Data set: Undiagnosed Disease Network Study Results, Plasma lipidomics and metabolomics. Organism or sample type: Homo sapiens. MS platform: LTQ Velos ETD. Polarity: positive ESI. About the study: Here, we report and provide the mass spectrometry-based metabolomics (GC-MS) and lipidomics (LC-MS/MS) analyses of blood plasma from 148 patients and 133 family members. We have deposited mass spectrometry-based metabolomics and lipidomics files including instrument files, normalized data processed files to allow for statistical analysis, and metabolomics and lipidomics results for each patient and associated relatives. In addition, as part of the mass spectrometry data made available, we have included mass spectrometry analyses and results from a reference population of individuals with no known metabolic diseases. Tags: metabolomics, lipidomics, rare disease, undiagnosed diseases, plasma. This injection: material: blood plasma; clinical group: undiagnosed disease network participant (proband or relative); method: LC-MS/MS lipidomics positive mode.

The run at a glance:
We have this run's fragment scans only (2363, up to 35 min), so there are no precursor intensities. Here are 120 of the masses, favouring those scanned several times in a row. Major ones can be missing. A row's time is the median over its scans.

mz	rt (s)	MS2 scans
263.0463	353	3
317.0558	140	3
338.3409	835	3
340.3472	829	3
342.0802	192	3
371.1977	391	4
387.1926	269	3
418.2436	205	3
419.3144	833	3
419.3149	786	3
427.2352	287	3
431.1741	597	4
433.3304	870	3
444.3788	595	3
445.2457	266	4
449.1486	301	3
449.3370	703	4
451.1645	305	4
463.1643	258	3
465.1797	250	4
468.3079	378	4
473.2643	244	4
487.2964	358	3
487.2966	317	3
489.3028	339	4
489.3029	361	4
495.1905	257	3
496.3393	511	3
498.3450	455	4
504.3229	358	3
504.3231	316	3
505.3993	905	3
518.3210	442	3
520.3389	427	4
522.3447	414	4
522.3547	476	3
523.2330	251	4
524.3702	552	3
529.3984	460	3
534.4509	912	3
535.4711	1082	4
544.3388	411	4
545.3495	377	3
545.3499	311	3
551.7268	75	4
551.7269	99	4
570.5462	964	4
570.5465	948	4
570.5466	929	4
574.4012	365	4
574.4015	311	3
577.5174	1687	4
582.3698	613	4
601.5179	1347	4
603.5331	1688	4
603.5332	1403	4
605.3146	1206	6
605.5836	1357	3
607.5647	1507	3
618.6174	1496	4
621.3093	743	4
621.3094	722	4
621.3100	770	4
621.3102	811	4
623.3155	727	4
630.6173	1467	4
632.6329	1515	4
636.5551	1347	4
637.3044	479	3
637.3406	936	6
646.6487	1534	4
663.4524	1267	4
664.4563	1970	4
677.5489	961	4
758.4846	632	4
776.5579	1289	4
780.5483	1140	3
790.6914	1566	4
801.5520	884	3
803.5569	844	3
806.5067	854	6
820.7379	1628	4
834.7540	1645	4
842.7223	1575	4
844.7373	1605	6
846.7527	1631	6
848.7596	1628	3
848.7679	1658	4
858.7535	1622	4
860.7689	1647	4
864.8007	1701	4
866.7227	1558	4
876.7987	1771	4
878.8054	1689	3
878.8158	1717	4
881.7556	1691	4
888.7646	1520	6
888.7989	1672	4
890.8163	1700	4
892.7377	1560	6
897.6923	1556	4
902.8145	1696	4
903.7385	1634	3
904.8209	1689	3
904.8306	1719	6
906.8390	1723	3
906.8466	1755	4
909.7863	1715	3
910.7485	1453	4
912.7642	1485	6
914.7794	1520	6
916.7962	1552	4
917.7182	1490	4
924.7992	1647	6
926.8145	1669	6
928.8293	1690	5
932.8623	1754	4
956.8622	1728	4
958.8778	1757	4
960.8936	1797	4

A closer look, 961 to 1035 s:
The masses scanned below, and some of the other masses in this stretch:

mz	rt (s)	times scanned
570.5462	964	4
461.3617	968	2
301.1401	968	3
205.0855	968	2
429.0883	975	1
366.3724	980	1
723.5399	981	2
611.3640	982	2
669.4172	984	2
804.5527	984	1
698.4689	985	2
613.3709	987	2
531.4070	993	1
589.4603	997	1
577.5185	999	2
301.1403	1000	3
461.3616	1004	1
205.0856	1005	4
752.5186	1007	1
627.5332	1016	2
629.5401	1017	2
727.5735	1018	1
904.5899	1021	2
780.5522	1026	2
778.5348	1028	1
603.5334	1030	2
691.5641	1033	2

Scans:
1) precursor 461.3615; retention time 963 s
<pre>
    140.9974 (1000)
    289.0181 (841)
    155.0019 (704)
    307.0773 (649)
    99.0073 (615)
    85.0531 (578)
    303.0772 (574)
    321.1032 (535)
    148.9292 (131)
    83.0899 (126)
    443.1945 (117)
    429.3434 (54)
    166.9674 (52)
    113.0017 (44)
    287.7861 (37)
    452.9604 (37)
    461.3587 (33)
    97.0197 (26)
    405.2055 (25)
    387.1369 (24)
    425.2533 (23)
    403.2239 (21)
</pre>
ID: Ion formula probably C29H49O4+. This scan alone may not settle the call. Some main peaks are unassigned, so the spectrum may be mixed.

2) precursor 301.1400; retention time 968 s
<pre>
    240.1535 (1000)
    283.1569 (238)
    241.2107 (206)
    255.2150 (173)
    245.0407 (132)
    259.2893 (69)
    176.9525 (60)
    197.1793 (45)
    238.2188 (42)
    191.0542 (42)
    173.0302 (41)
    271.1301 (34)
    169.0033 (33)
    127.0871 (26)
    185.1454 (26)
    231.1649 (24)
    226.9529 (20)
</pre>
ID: The ion is C16H22NaO4+. This ion alone may not settle the call.

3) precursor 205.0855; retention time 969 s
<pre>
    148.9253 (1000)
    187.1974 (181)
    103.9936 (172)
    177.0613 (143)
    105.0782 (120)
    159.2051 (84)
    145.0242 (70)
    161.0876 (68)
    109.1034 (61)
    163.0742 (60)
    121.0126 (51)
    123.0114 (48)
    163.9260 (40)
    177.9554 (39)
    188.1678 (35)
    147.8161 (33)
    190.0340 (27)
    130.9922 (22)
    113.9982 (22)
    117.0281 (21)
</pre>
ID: Ion formula probably C12H13O3+. This scan alone may not settle the call. Some main peaks are unassigned, so the spectrum may be mixed.

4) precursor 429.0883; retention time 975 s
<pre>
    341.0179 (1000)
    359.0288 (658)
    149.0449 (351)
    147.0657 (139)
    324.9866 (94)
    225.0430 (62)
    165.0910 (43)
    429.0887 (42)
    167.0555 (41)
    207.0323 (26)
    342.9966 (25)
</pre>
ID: Likely siloxane background ion.

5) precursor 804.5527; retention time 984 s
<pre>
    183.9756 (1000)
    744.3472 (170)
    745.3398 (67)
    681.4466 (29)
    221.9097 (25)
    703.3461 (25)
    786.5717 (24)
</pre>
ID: Ion formula probably C46H79NO8P+. This scan alone may not settle the call.

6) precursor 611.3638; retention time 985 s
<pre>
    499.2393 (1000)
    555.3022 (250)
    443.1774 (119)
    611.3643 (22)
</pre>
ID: Ion formula probably C40H52O3P+.
Fragment ions:
443.1774: C28H28O3P+
499.2393: C32H36O3P+
555.3022: C36H44O3P+ loss of C4H8
611.3643: C40H52O3P+ precursor
Ranked candidates for C40H51O3P [M+H]+:
CC(C)(C)c1ccc(OP(Oc2ccc(-c3ccccc3)cc2)Oc2ccc(C(C)(C)C)cc2C(C)(C)C)c(C(C)(C)C)c1 (in silico), p=10%
other, p=90%

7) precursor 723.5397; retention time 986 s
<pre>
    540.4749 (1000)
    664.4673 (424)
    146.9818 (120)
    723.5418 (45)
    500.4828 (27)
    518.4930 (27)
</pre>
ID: A weak lead: SM 34:2;O2, C39H77N2O6P, [M+Na]+.
Fragment ions:
146.9818: C2H5NaO4P+
540.4749: C34H63NNaO2+
664.4673: C36H68NNaO6P+ loss of C3H9N
723.5418: C39H77N2NaO6P+ precursor

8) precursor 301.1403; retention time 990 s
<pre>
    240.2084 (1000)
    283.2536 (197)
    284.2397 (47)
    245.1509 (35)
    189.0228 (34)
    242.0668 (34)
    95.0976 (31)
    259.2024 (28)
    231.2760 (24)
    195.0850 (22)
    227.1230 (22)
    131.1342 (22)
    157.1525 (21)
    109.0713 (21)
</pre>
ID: Ion formula probably C16H22NaO4+. This scan alone may not settle the call.

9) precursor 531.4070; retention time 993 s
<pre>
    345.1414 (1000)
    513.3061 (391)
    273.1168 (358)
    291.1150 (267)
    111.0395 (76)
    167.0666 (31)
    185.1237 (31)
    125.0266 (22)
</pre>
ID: Ion formula probably C30H59O5S+. This scan alone may not settle the call. Some main peaks are unassigned, so the spectrum may be mixed.

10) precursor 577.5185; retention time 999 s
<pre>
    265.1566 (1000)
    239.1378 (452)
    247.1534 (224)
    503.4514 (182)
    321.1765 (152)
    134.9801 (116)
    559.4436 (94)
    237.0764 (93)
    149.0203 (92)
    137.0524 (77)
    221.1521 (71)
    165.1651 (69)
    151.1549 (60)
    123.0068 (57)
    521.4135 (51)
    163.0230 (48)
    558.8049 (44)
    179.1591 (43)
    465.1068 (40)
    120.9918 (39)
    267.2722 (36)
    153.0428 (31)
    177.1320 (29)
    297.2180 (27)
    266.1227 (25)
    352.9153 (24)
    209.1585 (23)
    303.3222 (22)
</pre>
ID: The ion is C37H69O4+. This scan alone may not settle the call.

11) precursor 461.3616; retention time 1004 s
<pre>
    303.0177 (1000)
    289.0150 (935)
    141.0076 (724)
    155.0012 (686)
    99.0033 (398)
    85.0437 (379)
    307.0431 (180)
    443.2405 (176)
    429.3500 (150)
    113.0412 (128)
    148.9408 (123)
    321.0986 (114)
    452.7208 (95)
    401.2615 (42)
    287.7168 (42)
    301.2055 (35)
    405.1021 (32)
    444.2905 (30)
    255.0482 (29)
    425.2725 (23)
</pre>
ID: Ion formula probably C29H49O4+. This scan alone may not settle the call. Some main peaks are unassigned, so the spectrum may be mixed.

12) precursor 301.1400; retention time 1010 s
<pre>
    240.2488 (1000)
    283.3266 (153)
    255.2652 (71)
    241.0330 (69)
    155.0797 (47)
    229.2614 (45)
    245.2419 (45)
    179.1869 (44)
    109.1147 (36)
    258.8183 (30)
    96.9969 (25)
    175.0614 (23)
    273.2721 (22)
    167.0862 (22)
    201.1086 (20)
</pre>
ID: The ion is C16H22NaO4+. This ion alone may not settle the call.

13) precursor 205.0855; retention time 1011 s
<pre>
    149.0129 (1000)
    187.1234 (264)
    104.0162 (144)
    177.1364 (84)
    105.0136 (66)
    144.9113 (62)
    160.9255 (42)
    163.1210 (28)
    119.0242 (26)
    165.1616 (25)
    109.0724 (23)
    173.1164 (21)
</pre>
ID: The ion is C12H13O3+. This scan alone may not settle the call. Some main peaks are unassigned, so the spectrum may be mixed.

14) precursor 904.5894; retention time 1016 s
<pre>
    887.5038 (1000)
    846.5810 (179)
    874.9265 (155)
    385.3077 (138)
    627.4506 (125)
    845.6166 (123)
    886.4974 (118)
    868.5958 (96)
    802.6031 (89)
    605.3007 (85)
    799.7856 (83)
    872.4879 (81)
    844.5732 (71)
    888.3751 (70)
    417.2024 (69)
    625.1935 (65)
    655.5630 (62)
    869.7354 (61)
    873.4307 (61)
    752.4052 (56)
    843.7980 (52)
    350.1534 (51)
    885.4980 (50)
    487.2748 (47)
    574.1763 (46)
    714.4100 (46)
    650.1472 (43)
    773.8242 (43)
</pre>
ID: Ion formula probably C47H87NO13P+. This scan alone may not settle the call. Some main peaks are unassigned, so the spectrum may be mixed.

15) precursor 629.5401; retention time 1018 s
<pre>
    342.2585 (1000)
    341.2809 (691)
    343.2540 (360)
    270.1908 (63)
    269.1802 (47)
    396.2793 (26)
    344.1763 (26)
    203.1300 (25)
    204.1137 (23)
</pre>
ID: Ion formula probably C41H71O4+. The selected precursor is its M+2 isotope peak.

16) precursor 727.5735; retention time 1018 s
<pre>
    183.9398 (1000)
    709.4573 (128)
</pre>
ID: Ion formula probably C41H80N2O6P+. This scan alone may not settle the call. Some main peaks are unassigned, so the spectrum may be mixed.

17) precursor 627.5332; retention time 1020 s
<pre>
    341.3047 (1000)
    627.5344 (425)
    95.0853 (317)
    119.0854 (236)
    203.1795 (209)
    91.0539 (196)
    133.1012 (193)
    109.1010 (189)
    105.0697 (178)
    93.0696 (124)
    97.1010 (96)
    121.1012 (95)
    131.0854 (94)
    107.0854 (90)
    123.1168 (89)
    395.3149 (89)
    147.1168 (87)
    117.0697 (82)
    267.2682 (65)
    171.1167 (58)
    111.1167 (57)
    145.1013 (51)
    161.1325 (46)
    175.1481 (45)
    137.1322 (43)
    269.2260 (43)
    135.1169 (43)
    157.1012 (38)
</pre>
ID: Ion formula probably C41H71O4+.
Fragment ions:
91.0539: C7H7+
93.0696: C7H9+
95.0853: C7H11+
97.1010: C7H13+
105.0697: C8H9+
107.0854: C8H11+
109.1010: C8H13+
111.1167: C8H15+
117.0697: C9H9+
119.0854: C9H11+
121.1012: C9H13+
123.1168: C9H15+
131.0854: C10H11+
133.1012: C10H13+
135.1169: C10H15+
137.1322: C10H17+
145.1013: C11H13+
147.1168: C11H15+
161.1325: C12H17+
171.1167: C13H15+
175.1481: C13H19+
203.1795: C15H23+
267.2682: C18H35O+
269.2260: C20H29+
341.3047: C21H41O3+
395.3149: C24H43O4+
627.5344: C41H71O4+ precursor

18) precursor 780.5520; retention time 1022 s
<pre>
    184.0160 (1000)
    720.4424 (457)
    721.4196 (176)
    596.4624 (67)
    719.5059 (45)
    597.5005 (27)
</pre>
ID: A weak lead: PC 36:5, C44H78NO8P, [M+H]+.
Fragment ions:
184.0160: C7H7NO3P+

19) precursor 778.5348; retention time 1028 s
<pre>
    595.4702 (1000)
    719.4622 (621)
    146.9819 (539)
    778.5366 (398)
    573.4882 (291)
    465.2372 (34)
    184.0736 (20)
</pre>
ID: Ion formula probably C42H78NNaO8P+.
Fragment ions:
146.9819: C2H5NaO4P+
573.4882: C37H65O4+
719.4622: C39H69NaO8P+ loss of C3H9N
778.5366: C42H78NNaO8P+ precursor

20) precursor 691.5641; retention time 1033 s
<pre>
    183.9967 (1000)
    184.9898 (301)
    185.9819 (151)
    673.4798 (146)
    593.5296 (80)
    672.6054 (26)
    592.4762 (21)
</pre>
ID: Likely inorganic or metal-containing ion. This scan alone may not settle the call.

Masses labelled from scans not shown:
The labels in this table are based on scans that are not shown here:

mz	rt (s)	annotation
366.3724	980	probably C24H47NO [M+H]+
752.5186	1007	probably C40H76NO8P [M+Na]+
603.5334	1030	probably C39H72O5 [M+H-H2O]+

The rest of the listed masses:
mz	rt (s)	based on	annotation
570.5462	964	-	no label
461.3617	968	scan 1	tentatively C29H49O4+ (the spectrum may be mixed)
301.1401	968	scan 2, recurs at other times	probably C16H22NaO4+ (perhaps background, or a peak's tail)
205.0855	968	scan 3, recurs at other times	tentatively C12H13O3+ (the spectrum may be mixed) (perhaps background, or a peak's tail)
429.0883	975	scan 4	probably a siloxane background ion
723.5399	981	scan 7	tentatively SM 34:2;O2, C39H77N2O6P [M+Na]+
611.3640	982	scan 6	tentatively C40H52O3P+
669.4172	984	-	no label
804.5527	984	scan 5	tentatively C46H79NO8P+
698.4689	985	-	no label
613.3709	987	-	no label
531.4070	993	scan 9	tentatively C30H59O5S+ (the spectrum may be mixed)
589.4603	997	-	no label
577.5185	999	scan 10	probably C37H69O4+
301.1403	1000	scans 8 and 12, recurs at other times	tentatively C16H22NaO4+ (perhaps background, or a peak's tail)
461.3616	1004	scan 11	tentatively C29H49O4+ (the spectrum may be mixed)
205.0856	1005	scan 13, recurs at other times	probably C12H13O3+ (the spectrum may be mixed) (perhaps background, or a peak's tail)
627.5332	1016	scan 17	tentatively C41H71O4+
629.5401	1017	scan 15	perhaps an isotope peak of C41H71O4+
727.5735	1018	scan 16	tentatively C41H80N2O6P+ (the spectrum may be mixed)
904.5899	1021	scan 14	tentatively C47H87NO13P+ (the spectrum may be mixed)
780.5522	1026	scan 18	tentatively PC 36:5, C44H78NO8P [M+H]+
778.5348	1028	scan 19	tentatively C42H78NNaO8P+
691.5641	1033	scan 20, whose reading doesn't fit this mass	no label